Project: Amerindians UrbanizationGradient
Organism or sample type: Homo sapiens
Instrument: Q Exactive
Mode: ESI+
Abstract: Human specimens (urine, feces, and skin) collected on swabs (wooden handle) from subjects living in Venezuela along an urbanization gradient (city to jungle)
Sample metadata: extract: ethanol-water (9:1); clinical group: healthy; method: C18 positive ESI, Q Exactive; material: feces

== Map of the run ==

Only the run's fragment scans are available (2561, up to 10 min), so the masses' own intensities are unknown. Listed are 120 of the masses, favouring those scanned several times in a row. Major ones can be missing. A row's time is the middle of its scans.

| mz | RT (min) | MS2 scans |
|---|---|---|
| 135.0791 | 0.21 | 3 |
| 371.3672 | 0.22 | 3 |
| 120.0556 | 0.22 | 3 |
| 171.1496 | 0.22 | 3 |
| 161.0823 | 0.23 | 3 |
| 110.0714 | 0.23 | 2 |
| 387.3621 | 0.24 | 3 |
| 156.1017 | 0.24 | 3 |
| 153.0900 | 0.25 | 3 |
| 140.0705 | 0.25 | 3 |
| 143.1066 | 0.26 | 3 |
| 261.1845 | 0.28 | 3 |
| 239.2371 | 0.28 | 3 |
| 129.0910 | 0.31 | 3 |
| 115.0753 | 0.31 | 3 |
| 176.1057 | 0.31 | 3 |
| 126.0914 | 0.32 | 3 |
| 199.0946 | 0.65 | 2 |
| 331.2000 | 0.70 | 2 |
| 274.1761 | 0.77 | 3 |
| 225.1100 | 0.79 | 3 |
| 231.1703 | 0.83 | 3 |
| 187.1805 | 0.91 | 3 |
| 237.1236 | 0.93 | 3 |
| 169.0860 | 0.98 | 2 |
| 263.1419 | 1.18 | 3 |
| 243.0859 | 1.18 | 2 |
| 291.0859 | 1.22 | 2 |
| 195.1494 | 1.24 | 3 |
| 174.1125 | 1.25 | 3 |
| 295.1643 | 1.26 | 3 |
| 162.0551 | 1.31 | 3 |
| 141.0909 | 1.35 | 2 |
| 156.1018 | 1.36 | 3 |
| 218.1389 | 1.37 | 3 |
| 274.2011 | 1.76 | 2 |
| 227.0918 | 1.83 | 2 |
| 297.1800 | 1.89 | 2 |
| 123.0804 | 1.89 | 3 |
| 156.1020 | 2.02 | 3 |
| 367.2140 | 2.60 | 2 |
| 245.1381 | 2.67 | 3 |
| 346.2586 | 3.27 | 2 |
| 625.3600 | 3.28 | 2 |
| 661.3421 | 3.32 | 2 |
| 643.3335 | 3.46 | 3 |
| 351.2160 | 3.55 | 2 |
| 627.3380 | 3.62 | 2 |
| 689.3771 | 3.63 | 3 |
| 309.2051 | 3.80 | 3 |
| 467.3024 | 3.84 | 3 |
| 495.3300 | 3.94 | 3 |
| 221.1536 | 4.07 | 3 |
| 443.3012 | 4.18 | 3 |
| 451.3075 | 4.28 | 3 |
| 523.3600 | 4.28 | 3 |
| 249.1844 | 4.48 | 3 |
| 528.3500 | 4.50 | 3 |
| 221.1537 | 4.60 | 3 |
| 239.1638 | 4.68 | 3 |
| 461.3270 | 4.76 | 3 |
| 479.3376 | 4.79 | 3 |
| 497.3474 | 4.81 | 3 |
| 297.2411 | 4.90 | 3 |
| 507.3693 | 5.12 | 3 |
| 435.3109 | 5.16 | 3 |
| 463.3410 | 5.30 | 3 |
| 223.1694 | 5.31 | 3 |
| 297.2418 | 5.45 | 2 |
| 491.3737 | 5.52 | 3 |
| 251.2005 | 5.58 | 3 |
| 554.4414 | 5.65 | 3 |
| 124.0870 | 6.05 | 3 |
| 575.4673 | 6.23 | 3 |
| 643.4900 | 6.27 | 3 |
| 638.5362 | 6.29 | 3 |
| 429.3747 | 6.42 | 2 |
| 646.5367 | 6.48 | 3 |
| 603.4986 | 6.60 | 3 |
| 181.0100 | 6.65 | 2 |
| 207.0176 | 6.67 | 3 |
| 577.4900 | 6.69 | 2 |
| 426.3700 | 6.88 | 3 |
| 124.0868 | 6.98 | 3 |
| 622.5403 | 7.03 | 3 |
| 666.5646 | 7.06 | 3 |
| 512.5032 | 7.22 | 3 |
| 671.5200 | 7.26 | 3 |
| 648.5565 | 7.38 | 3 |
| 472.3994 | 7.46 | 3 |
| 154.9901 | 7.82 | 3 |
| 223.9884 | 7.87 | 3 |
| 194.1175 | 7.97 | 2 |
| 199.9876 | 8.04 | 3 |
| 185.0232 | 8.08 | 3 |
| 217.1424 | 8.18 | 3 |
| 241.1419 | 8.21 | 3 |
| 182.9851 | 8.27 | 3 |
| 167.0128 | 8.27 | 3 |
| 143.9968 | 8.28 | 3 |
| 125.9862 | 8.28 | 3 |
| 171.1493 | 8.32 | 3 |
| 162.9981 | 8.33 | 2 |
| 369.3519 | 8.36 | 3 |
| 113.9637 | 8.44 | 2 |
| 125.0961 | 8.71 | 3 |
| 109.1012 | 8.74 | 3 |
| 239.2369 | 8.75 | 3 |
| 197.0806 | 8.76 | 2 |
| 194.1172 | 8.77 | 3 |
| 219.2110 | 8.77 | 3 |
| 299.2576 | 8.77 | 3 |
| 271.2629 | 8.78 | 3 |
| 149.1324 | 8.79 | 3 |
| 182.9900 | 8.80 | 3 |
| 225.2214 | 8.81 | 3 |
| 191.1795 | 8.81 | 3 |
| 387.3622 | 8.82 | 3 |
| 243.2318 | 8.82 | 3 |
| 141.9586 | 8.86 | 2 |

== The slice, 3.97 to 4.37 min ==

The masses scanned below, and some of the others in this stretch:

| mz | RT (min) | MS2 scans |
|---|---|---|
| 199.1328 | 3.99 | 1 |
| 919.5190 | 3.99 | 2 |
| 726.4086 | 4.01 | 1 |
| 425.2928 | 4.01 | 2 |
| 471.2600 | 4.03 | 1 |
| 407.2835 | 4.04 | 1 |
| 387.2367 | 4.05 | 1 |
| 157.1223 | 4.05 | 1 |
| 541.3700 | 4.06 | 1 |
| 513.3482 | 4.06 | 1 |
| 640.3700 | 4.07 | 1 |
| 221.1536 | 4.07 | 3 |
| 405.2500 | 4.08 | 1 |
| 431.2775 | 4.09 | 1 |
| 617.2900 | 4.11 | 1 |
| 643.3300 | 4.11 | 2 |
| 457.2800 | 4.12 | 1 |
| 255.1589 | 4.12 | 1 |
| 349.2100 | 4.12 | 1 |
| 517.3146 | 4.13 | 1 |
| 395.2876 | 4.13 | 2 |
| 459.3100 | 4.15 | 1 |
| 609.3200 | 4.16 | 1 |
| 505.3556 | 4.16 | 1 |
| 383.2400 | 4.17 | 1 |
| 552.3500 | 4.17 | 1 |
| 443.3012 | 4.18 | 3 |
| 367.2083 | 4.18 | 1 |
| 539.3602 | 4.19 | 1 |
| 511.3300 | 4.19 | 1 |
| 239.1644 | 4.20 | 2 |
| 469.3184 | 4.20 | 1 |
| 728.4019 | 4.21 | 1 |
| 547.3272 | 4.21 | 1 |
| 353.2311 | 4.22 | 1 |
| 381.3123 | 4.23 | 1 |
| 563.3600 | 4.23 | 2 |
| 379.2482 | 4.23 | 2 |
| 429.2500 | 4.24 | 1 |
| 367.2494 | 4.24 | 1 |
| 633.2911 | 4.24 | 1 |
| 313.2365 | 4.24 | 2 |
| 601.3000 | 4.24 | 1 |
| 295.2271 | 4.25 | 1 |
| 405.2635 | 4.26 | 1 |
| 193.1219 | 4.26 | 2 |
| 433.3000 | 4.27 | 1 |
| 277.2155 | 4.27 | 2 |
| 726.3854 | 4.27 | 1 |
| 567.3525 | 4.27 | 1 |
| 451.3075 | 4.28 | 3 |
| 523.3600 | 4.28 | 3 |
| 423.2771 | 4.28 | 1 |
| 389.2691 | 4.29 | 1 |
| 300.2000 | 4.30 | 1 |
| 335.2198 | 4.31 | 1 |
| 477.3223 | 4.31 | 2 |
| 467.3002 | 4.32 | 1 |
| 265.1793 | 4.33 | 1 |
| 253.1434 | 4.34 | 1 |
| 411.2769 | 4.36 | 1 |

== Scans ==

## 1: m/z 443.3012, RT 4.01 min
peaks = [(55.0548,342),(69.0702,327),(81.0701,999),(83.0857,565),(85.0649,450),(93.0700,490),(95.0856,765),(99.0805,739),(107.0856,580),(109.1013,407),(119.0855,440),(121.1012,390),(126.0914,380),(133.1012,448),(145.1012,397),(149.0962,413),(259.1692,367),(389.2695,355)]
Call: Losses from the precursor: 3 H2O to 389.2695. By mass alone: 145.1012 C11H13+, 119.0855 C9H11+, 109.1013 C8H13+, 107.0856 C8H11+, 95.0856 C7H11+, 93.0700 C7H9+, 83.0857 C6H11+, 81.0701 C6H9+, 69.0702 C5H9+, 55.0548 C4H7+. Tentative formulas, best first: C25H39N4O3+, score 0.10. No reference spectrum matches.

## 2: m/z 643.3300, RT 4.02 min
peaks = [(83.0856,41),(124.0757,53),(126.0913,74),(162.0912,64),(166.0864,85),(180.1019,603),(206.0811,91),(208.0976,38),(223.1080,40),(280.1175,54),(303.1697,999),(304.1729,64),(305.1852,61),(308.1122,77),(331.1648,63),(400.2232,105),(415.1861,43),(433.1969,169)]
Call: Likely formula C33H46N4O9 ([M+H]+, ion C33H47N4O9+).
Peaks: 83.0856 = C6H11+ | 124.0757 = C7H10NO+ | 126.0913 = C7H12NO+ | 162.0912 = C10H12NO+ | 166.0864 = C9H12NO2+ | 180.1019 = C10H14NO2+ | 206.0811 = C11H12NO3+ | 223.1080 = C11H15N2O3+ | 280.1175 = C14H18NO5+ | 303.1697 = C17H23N2O3+ | 305.1852 = C17H25N2O3+ | 308.1122 = C15H18NO6+ | 331.1648 = C18H23N2O4+ | 400.2232 = C22H30N3O4+ | 415.1861 = C22H27N2O6+ | 433.1969 = C22H29N2O7+

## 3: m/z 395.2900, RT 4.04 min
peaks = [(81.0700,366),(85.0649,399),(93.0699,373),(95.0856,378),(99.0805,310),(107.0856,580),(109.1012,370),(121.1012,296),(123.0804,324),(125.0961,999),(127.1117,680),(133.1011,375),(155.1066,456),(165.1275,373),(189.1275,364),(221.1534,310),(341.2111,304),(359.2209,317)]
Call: By mass alone: 109.1012 C8H13+, 107.0856 C8H11+, 95.0856 C7H11+, 93.0699 C7H9+, 81.0700 C6H9+. Tentative formulas, best first: C22H39N2O4+, score 0.38. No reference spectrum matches.

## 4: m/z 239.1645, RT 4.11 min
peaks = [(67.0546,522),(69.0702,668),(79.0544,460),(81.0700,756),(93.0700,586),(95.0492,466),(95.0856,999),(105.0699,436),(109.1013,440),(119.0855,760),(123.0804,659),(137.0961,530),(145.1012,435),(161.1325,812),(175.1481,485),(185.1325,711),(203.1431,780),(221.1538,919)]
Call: Ion formula C14H23O3+; adduct and structure open.
Peaks: 67.0546 = C5H7+ (loss of C9H16O3) | 69.0702 = C5H9+ (loss of C9H14O3) | 79.0544 = C6H7+ (loss of C8H16O3) | 81.0700 = C6H9+ (loss of C8H14O3) | 93.0700 = C7H9+ (loss of C7H14O3) | 95.0492 = C6H7O+ (loss of C8H16O2) | 95.0856 = C7H11+ (loss of C7H12O3) | 105.0699 = C8H9+ (loss of C6H14O3) | 109.1013 = C8H13+ (loss of C6H10O3) | 119.0855 = C9H11+ (loss of C5H12O3) | 123.0804 = C8H11O+ (loss of C6H12O2) | 137.0961 = C9H13O+ (loss of C5H10O2) | 145.1012 = C11H13+ | 161.1325 = C12H17+ (loss of C2H6O3) | 175.1481 = C13H19+ (loss of CH2O2 + H2O) | 185.1325 = C14H17+ (loss of 3 H2O) | 203.1431 = C14H19O+ (loss of 2 H2O) | 221.1538 = C14H21O2+ (loss of H2O)

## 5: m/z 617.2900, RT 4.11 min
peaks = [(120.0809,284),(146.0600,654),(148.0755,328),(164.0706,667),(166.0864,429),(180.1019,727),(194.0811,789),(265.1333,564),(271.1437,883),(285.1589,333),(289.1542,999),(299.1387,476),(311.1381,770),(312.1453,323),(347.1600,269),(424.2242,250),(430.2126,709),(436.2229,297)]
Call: By mass alone: 120.0809 C8H10N+. Possible markers: 120.0809 (phenylalanine immonium). No confident formula. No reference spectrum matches.

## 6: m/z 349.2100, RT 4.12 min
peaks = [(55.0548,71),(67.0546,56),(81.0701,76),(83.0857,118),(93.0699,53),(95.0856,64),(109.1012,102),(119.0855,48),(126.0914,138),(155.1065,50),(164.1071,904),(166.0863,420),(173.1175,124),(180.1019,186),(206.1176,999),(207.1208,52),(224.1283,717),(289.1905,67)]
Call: Likely formula C19H28N2O4 ([M+H]+, ion C19H29N2O4+).
Peaks: 55.0548 = C4H7+ | 67.0546 = C5H7+ | 81.0701 = C6H9+ | 83.0857 = C6H11+ | 93.0699 = C7H9+ | 95.0856 = C7H11+ | 109.1012 = C8H13+ | 119.0855 = C9H11+ | 126.0914 = C7H12NO+ | 155.1065 = C9H15O2+ (loss of C10H14N2O2) | 164.1071 = C10H14NO+ (loss of C9H15NO3) | 166.0863 = C9H12NO2+ (loss of C10H17NO2) | 173.1175 = C9H17O3+ (loss of C10H12N2O) | 180.1019 = C10H14NO2+ (loss of C9H15NO2) | 206.1176 = C12H16NO2+ (loss of C7H13NO2) | 224.1283 = C12H18NO3+ (loss of C7H11NO) | 289.1905 = C17H25N2O2+ (loss of C2H4O2)

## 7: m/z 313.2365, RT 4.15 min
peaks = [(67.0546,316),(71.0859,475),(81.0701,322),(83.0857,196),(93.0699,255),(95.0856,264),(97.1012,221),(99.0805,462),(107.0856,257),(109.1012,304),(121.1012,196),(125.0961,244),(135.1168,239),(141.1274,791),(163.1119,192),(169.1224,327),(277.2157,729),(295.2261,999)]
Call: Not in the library, but it fragments like FA 18:2;O offset by +15.9949 = +O. Likely C18H32O4, observed as [M+H]+. Most simply an extra oxygen (hydroxylated or oxidized form), position undetermined. The scaffold is a hypothesis.
Peaks: 67.0546 = C5H7+ | 71.0859 = C5H11+ | 81.0701 = C6H9+ | 83.0857 = C6H11+ | 93.0699 = C7H9+ | 95.0856 = C7H11+ | 97.1012 = C7H13+ | 99.0805 = C6H11O+ | 107.0856 = C8H11+ | 109.1012 = C8H13+ | 125.0961 = C8H13O+ (loss of C10H20O3) | 163.1119 = C11H15O+ | 169.1224 = C10H17O2+ (loss of C8H16O2) | 277.2157 = C18H29O2+ (loss of 2 H2O) | 295.2261 = C18H31O3+ (loss of H2O)

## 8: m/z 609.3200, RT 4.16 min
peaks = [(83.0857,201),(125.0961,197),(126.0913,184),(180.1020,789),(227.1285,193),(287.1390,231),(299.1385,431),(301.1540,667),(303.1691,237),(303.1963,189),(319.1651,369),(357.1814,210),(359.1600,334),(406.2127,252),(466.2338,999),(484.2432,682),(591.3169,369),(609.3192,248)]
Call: By mass alone: 83.0857 C6H11+. No confident formula. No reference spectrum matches.

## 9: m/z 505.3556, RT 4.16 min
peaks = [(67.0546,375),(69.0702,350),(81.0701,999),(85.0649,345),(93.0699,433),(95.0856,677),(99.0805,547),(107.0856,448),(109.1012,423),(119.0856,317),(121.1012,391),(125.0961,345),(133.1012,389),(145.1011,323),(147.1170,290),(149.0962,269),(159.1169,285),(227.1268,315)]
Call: Ion formula C30H49O6+; adduct and structure open.
Peaks: 67.0546 = C5H7+ | 69.0702 = C5H9+ | 81.0701 = C6H9+ | 85.0649 = C5H9O+ | 93.0699 = C7H9+ | 95.0856 = C7H11+ | 99.0805 = C6H11O+ | 107.0856 = C8H11+ | 109.1012 = C8H13+ | 119.0856 = C9H11+ | 125.0961 = C8H13O+ | 145.1011 = C11H13+ | 147.1170 = C11H15+ | 149.0962 = C10H13O+ | 159.1169 = C12H15+ | 227.1268 = C12H19O4+

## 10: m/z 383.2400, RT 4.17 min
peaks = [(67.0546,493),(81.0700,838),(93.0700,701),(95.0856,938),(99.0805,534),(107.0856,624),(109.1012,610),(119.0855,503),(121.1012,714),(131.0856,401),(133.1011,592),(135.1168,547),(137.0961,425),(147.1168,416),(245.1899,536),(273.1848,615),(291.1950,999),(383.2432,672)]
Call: A weak lead: MG 18:3;O3, C21H36O7, [M+H-H2O]+.
Peaks: 67.0546 = C5H7+ | 81.0700 = C6H9+ | 93.0700 = C7H9+ | 95.0856 = C7H11+ | 99.0805 = C6H11O+ | 107.0856 = C8H11+ | 109.1012 = C8H13+ | 119.0855 = C9H11+ | 131.0856 = C10H11+ | 137.0961 = C9H13O+ | 147.1168 = C11H15+ | 245.1899 = C17H25O+ (loss of C4H10O5) | 273.1848 = C18H25O2+ | 291.1950 = C18H27O3+ (loss of C3H8O3) | 383.2432 = precursor

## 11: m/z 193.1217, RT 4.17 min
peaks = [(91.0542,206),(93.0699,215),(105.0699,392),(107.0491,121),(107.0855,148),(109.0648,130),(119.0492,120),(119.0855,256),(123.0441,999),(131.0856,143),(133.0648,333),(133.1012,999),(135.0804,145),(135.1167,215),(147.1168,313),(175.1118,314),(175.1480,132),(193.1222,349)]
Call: Ion formula C12H17O2+; adduct and structure open.
Peaks: 91.0542 = C7H7+ (loss of C5H10O2) | 93.0699 = C7H9+ (loss of C5H8O2) | 105.0699 = C8H9+ (loss of C4H8O2) | 107.0491 = C7H7O+ (loss of C5H10O) | 107.0855 = C8H11+ (loss of C4H6O2) | 109.0648 = C7H9O+ (loss of C5H8O) | 119.0492 = C8H7O+ (loss of C4H10O) | 119.0855 = C9H11+ (loss of C3H6O2) | 123.0441 = C7H7O2+ (loss of C5H10) | 131.0856 = C10H11+ (loss of C2H6O2) | 133.0648 = C9H9O+ (loss of C3H8O) | 135.0804 = C9H11O+ (loss of C3H6O) | 147.1168 = C11H15+ (loss of CH2O2) | 175.1118 = C12H15O+ (loss of H2O) | 193.1222 = precursor

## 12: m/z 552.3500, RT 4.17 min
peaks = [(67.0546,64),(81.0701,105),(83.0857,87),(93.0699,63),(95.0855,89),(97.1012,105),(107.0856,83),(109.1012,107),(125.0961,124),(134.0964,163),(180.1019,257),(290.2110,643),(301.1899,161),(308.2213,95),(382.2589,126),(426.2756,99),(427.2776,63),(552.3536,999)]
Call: By mass alone: 134.0964 C9H12N+, 109.1012 C8H13+, 107.0856 C8H11+, 97.1012 C7H13+, 95.0855 C7H11+, 93.0699 C7H9+, 83.0857 C6H11+, 81.0701 C6H9+, 67.0546 C5H7+. No confident formula. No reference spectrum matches.

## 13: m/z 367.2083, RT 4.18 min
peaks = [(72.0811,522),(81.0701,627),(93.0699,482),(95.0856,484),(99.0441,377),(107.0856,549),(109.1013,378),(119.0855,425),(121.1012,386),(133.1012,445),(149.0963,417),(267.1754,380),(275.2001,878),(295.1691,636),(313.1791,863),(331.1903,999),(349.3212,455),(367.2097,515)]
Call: Likely formula C18H32O6 ([M+Na]+, ion C18H32NaO6+). A better scan would help confirm this.
Peaks: 81.0701 = C6H9+ | 93.0699 = C7H9+ | 95.0856 = C7H11+ | 99.0441 = C5H7O2+ | 107.0856 = C8H11+ | 109.1013 = C8H13+ | 119.0855 = C9H11+ | 149.0963 = C10H13O+ | 367.2097 = precursor

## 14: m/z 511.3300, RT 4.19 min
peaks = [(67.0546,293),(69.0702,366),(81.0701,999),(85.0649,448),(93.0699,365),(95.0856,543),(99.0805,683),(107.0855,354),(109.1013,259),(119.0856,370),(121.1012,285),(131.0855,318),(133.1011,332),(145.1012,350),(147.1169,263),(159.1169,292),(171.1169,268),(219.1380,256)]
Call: By mass alone: 171.1169 C13H15+, 159.1169 C12H15+, 147.1169 C11H15+, 145.1012 C11H13+, 131.0855 C10H11+, 119.0856 C9H11+, 109.1013 C8H13+, 107.0855 C8H11+, 95.0856 C7H11+, 93.0699 C7H9+, 81.0701 C6H9+, 69.0702 C5H9+, 67.0546 C5H7+. No confident formula. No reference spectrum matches.

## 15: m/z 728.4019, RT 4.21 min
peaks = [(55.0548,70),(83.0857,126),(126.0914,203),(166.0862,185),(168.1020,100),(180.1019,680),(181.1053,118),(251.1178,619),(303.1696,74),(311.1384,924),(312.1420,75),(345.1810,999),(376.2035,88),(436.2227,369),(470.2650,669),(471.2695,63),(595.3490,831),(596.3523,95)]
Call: By mass alone: 83.0857 C6H11+, 55.0548 C4H7+. No confident formula. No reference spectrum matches.

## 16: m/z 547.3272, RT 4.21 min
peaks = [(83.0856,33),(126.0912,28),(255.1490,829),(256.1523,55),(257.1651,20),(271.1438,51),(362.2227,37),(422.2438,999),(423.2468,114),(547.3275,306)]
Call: Likely formula C32H42N4O4 ([M+H]+, ion C32H43N4O4+).
Peaks: 255.1490 = C16H19N2O+ | 271.1438 = C16H19N2O2+ | 422.2438 = C25H32N3O3+ (loss of C7H11NO) | 547.3275 = precursor

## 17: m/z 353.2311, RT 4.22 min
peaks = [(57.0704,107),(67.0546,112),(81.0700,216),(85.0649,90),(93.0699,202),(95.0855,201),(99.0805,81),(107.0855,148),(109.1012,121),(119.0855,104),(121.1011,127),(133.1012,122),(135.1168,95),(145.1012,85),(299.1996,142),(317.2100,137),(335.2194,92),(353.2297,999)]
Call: Likely formula C20H32O5 ([M+H]+, ion C20H33O5+). A better scan would help confirm this.
Peaks: 57.0704 = C4H9+ | 67.0546 = C5H7+ | 81.0700 = C6H9+ | 85.0649 = C5H9O+ | 93.0699 = C7H9+ | 95.0855 = C7H11+ | 99.0805 = C6H11O+ | 107.0855 = C8H11+ | 109.1012 = C8H13+ | 119.0855 = C9H11+ | 145.1012 = C11H13+ | 299.1996 = C20H27O2+ (loss of 3 H2O) | 317.2100 = C20H29O3+ (loss of 2 H2O) | 353.2297 = precursor
Candidates for C20H32O5 [M+H]+, with the chance of each: 15-keto Prostaglandin E1, CCCCCC(=O)C=CC1C(O)CC(=O)C1CCCCCCC(=O)O, p=0.16 | Thromboxane A2, CCCCCC(O)C=CC1OC2CC(O2)C1CC=CCCCC(=O)O, p=0.11 | 5-acetyl-6-formyl-9-hydroxyheptadeca-7,11-dienoic acid, CCCCCC=CCC(O)C=CC(C=O)C(CCCC(=O)O)C(C)=O, p=0.03 | not listed, p=0.70

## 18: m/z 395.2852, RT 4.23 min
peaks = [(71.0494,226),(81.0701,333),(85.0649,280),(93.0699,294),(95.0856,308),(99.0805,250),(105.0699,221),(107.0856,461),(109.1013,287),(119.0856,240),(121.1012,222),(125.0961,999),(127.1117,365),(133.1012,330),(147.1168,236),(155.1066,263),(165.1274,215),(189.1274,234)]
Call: By mass alone: 147.1168 C11H15+, 119.0856 C9H11+, 109.1013 C8H13+, 107.0856 C8H11+, 105.0699 C8H9+, 95.0856 C7H11+, 93.0699 C7H9+, 81.0701 C6H9+. No confident formula. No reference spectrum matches.

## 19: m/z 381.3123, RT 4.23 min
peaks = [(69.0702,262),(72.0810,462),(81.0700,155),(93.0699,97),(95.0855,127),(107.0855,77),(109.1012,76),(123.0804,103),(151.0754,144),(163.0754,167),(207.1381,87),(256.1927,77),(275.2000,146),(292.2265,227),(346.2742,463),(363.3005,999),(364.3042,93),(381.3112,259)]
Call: Best ion formula, uncertain: C22H41N2O3+.
Peaks: 69.0702 = C5H9+ | 72.0810 = C4H10N+ | 81.0700 = C6H9+ | 93.0699 = C7H9+ | 95.0855 = C7H11+ | 107.0855 = C8H11+ | 109.1012 = C8H13+ | 123.0804 = C8H11O+ | 151.0754 = C9H11O2+ | 163.0754 = C10H11O2+ | 207.1381 = C13H19O2+ (loss of C9H22N2O) | 292.2265 = C18H30NO2+ (loss of C4H11NO) | 346.2742 = C22H36NO2+ (loss of H2O + NH3) | 363.3005 = C22H39N2O2+ (loss of H2O) | 381.3112 = precursor

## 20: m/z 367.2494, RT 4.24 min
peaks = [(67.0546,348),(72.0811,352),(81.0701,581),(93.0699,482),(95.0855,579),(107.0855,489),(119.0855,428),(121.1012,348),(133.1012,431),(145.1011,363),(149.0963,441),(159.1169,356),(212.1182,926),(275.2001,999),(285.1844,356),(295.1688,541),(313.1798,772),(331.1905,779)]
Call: A weak lead: MG 18:4;O, C21H34O5, [M+H]+. A better scan would help confirm this.
Peaks: 67.0546 = C5H7+ | 81.0701 = C6H9+ | 93.0699 = C7H9+ | 95.0855 = C7H11+ | 107.0855 = C8H11+ | 119.0855 = C9H11+ | 145.1011 = C11H13+ | 149.0963 = C10H13O+ | 159.1169 = C12H15+ | 275.2001 = C18H27O2+ (loss of C3H8O3) | 285.1844 = C19H25O2+

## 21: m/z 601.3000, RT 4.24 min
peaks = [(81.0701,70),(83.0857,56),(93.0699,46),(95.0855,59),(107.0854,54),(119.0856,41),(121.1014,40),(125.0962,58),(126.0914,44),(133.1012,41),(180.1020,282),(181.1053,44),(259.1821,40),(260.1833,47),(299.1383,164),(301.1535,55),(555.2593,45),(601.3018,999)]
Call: Losses from the precursor: C2H6O to 555.2593. By mass alone: 119.0856 C9H11+, 107.0854 C8H11+, 95.0855 C7H11+, 93.0699 C7H9+, 83.0857 C6H11+, 81.0701 C6H9+. No confident formula. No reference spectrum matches.

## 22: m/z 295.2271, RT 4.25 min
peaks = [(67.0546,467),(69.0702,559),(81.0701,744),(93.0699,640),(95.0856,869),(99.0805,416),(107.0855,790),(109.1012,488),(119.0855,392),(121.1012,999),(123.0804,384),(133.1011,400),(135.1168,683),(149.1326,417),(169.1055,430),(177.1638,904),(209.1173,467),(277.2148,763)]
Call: Appears at about the same time as scan 7, and the two masses fit one molecule, C18H32O4, as [M+H]+ there and [M+H-H2O]+ here. That would make the ion C18H31O3+.
Peaks: 67.0546 = C5H7+ | 69.0702 = C5H9+ | 81.0701 = C6H9+ | 93.0699 = C7H9+ | 95.0856 = C7H11+ | 99.0805 = C6H11O+ (loss of C12H20O2) | 107.0855 = C8H11+ (loss of C10H20O3) | 109.1012 = C8H13+ (loss of C10H18O3) | 119.0855 = C9H11+ (loss of C9H20O3) | 123.0804 = C8H11O+ (loss of C10H20O2) | 149.1326 = C11H17+ (loss of C7H14O3) | 177.1638 = C13H21+ (loss of C5H10O3) | 209.1173 = C12H17O3+ (loss of C6H14) | 277.2148 = C18H29O2+ (loss of H2O)

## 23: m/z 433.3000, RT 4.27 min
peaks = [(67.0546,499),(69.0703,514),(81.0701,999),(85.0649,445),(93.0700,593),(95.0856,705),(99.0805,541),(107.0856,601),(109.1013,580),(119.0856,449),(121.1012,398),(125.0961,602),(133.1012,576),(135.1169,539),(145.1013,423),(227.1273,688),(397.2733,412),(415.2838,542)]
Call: By mass alone: 145.1013 C11H13+, 119.0856 C9H11+, 109.1013 C8H13+, 107.0856 C8H11+, 95.0856 C7H11+, 93.0700 C7H9+, 81.0701 C6H9+, 69.0703 C5H9+, 67.0546 C5H7+. No confident formula. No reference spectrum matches.

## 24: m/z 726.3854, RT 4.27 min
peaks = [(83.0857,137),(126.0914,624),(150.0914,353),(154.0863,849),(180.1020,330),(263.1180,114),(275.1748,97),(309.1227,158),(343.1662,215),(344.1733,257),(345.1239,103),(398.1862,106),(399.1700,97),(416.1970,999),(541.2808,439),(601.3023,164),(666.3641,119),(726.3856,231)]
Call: Losses from the precursor: C2H4O2 to 666.3641. By mass alone: 83.0857 C6H11+. No confident formula. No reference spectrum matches.

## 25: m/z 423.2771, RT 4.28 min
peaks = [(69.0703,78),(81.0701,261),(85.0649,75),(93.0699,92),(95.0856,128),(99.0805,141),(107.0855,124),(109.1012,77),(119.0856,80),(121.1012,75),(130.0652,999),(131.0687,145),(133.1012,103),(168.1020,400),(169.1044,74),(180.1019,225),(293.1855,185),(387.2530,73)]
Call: Best ion formula, uncertain: C24H39O6+. A better scan would help confirm this. Much of the strong signal is not assigned to this ion.

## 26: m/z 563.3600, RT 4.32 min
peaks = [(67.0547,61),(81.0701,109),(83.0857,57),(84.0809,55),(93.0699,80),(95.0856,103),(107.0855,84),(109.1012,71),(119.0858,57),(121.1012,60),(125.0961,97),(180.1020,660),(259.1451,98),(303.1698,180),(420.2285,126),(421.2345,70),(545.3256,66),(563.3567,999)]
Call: By mass alone: 119.0858 C9H11+, 109.1012 C8H13+, 107.0855 C8H11+, 95.0856 C7H11+, 93.0699 C7H9+, 84.0809 C5H10N+, 83.0857 C6H11+, 81.0701 C6H9+, 67.0547 C5H7+. No confident formula. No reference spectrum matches.

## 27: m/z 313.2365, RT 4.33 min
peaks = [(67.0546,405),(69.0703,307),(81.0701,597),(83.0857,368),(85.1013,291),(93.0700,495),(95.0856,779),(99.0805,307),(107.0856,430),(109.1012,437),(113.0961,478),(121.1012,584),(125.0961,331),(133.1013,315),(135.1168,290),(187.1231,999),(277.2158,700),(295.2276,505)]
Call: Ion formula C18H33O4+; adduct and structure open.
Peaks: 67.0546 = C5H7+ | 69.0703 = C5H9+ | 81.0701 = C6H9+ | 83.0857 = C6H11+ | 85.1013 = C6H13+ | 93.0700 = C7H9+ | 95.0856 = C7H11+ | 99.0805 = C6H11O+ | 107.0856 = C8H11+ | 109.1012 = C8H13+ | 113.0961 = C7H13O+ | 125.0961 = C8H13O+ (loss of C10H20O3) | 277.2158 = C18H29O2+ (loss of 2 H2O) | 295.2276 = C18H31O3+ (loss of H2O)

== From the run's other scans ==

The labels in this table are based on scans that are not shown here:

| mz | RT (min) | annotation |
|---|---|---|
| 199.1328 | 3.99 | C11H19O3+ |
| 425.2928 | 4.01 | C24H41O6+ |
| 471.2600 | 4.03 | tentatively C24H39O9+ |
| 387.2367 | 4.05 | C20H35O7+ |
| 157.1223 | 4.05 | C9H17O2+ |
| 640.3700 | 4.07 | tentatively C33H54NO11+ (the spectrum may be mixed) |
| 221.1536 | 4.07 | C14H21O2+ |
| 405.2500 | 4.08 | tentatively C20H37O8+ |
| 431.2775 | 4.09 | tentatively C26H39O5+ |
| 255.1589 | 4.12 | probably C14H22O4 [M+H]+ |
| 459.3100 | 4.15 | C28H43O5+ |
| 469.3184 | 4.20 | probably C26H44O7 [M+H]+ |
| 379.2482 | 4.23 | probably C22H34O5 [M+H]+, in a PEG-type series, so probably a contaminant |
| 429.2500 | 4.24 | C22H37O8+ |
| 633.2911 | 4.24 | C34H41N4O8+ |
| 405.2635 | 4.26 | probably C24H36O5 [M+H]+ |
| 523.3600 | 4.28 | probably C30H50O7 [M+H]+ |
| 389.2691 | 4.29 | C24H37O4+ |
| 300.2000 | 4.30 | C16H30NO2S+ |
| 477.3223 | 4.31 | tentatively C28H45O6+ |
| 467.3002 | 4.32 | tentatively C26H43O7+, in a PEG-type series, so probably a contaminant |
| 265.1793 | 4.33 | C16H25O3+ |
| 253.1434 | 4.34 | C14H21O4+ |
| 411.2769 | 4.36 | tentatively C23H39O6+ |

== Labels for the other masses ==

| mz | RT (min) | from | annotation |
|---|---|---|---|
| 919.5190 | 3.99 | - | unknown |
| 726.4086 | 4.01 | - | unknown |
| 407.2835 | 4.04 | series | probably a PEG-type polymer or detergent, one of a series 44.026 Da apart in neutral mass |
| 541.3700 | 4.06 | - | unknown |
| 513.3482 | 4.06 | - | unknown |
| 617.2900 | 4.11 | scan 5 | unknown |
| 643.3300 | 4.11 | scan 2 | probably C33H46N4O9 [M+H]+ |
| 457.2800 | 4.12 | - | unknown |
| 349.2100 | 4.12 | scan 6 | probably C19H28N2O4 [M+H]+ |
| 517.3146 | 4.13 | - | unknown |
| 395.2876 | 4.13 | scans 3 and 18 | unknown |
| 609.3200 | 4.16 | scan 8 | unknown |
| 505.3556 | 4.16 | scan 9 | C30H49O6+ |
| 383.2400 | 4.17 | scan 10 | tentatively MG 18:3;O3, C21H36O7 [M+H-H2O]+ |
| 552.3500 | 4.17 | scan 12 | unknown |
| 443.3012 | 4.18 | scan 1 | unknown |
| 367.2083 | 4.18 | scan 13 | probably C18H32O6 [M+Na]+ |
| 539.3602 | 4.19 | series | probably a PEG-type polymer or detergent, one of a series 44.026 Da apart in neutral mass |
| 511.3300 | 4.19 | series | probably a PEG-type polymer or detergent, one of a series 44.026 Da apart in neutral mass |
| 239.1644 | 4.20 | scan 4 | C14H23O3+ |
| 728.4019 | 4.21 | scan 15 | unknown |
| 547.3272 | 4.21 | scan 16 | probably C32H42N4O4 [M+H]+ |
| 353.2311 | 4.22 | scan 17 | probably C20H32O5 [M+H]+ |
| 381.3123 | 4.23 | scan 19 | tentatively C22H41N2O3+ |
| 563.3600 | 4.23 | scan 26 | unknown |
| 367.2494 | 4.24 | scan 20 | tentatively MG 18:4;O, C21H34O5 [M+H]+ |
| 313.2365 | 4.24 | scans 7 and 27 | probably C18H32O4 [M+H]+ |
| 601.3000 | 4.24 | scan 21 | unknown |
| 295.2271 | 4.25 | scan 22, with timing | probably [M+H-H2O]+ of the molecule that gives 313.2365 (C18H32O4) |
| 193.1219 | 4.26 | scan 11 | C12H17O2+ |
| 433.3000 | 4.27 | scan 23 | unknown |
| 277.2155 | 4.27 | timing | probably [M+H-2H2O]+ of the molecule that gives 313.2365 (C18H32O4) |
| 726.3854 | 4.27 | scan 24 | unknown |
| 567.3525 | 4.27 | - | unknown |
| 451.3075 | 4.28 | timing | probably [M+H-H2O]+ of the molecule that gives 469.3184 (C26H44O7) |
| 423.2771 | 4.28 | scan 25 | tentatively C24H39O6+ (the spectrum may be mixed), in a PEG-type series, so probably a contaminant |
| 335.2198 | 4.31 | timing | probably [M+Na]+ of the molecule that gives 313.2365 (C18H32O4) |

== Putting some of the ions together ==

- At 4.20 min, 2 masses probably come from one molecule, C26H44O7: 469.3184 [M+H]+ and 451.3075 [M+H-H2O]+.
- At 4.24 min, 4 masses probably come from one molecule, C18H32O4: 313.2365 [M+H]+, 335.2198 [M+Na]+, 295.2271 [M+H-H2O]+ and 277.2155 [M+H-2H2O]+.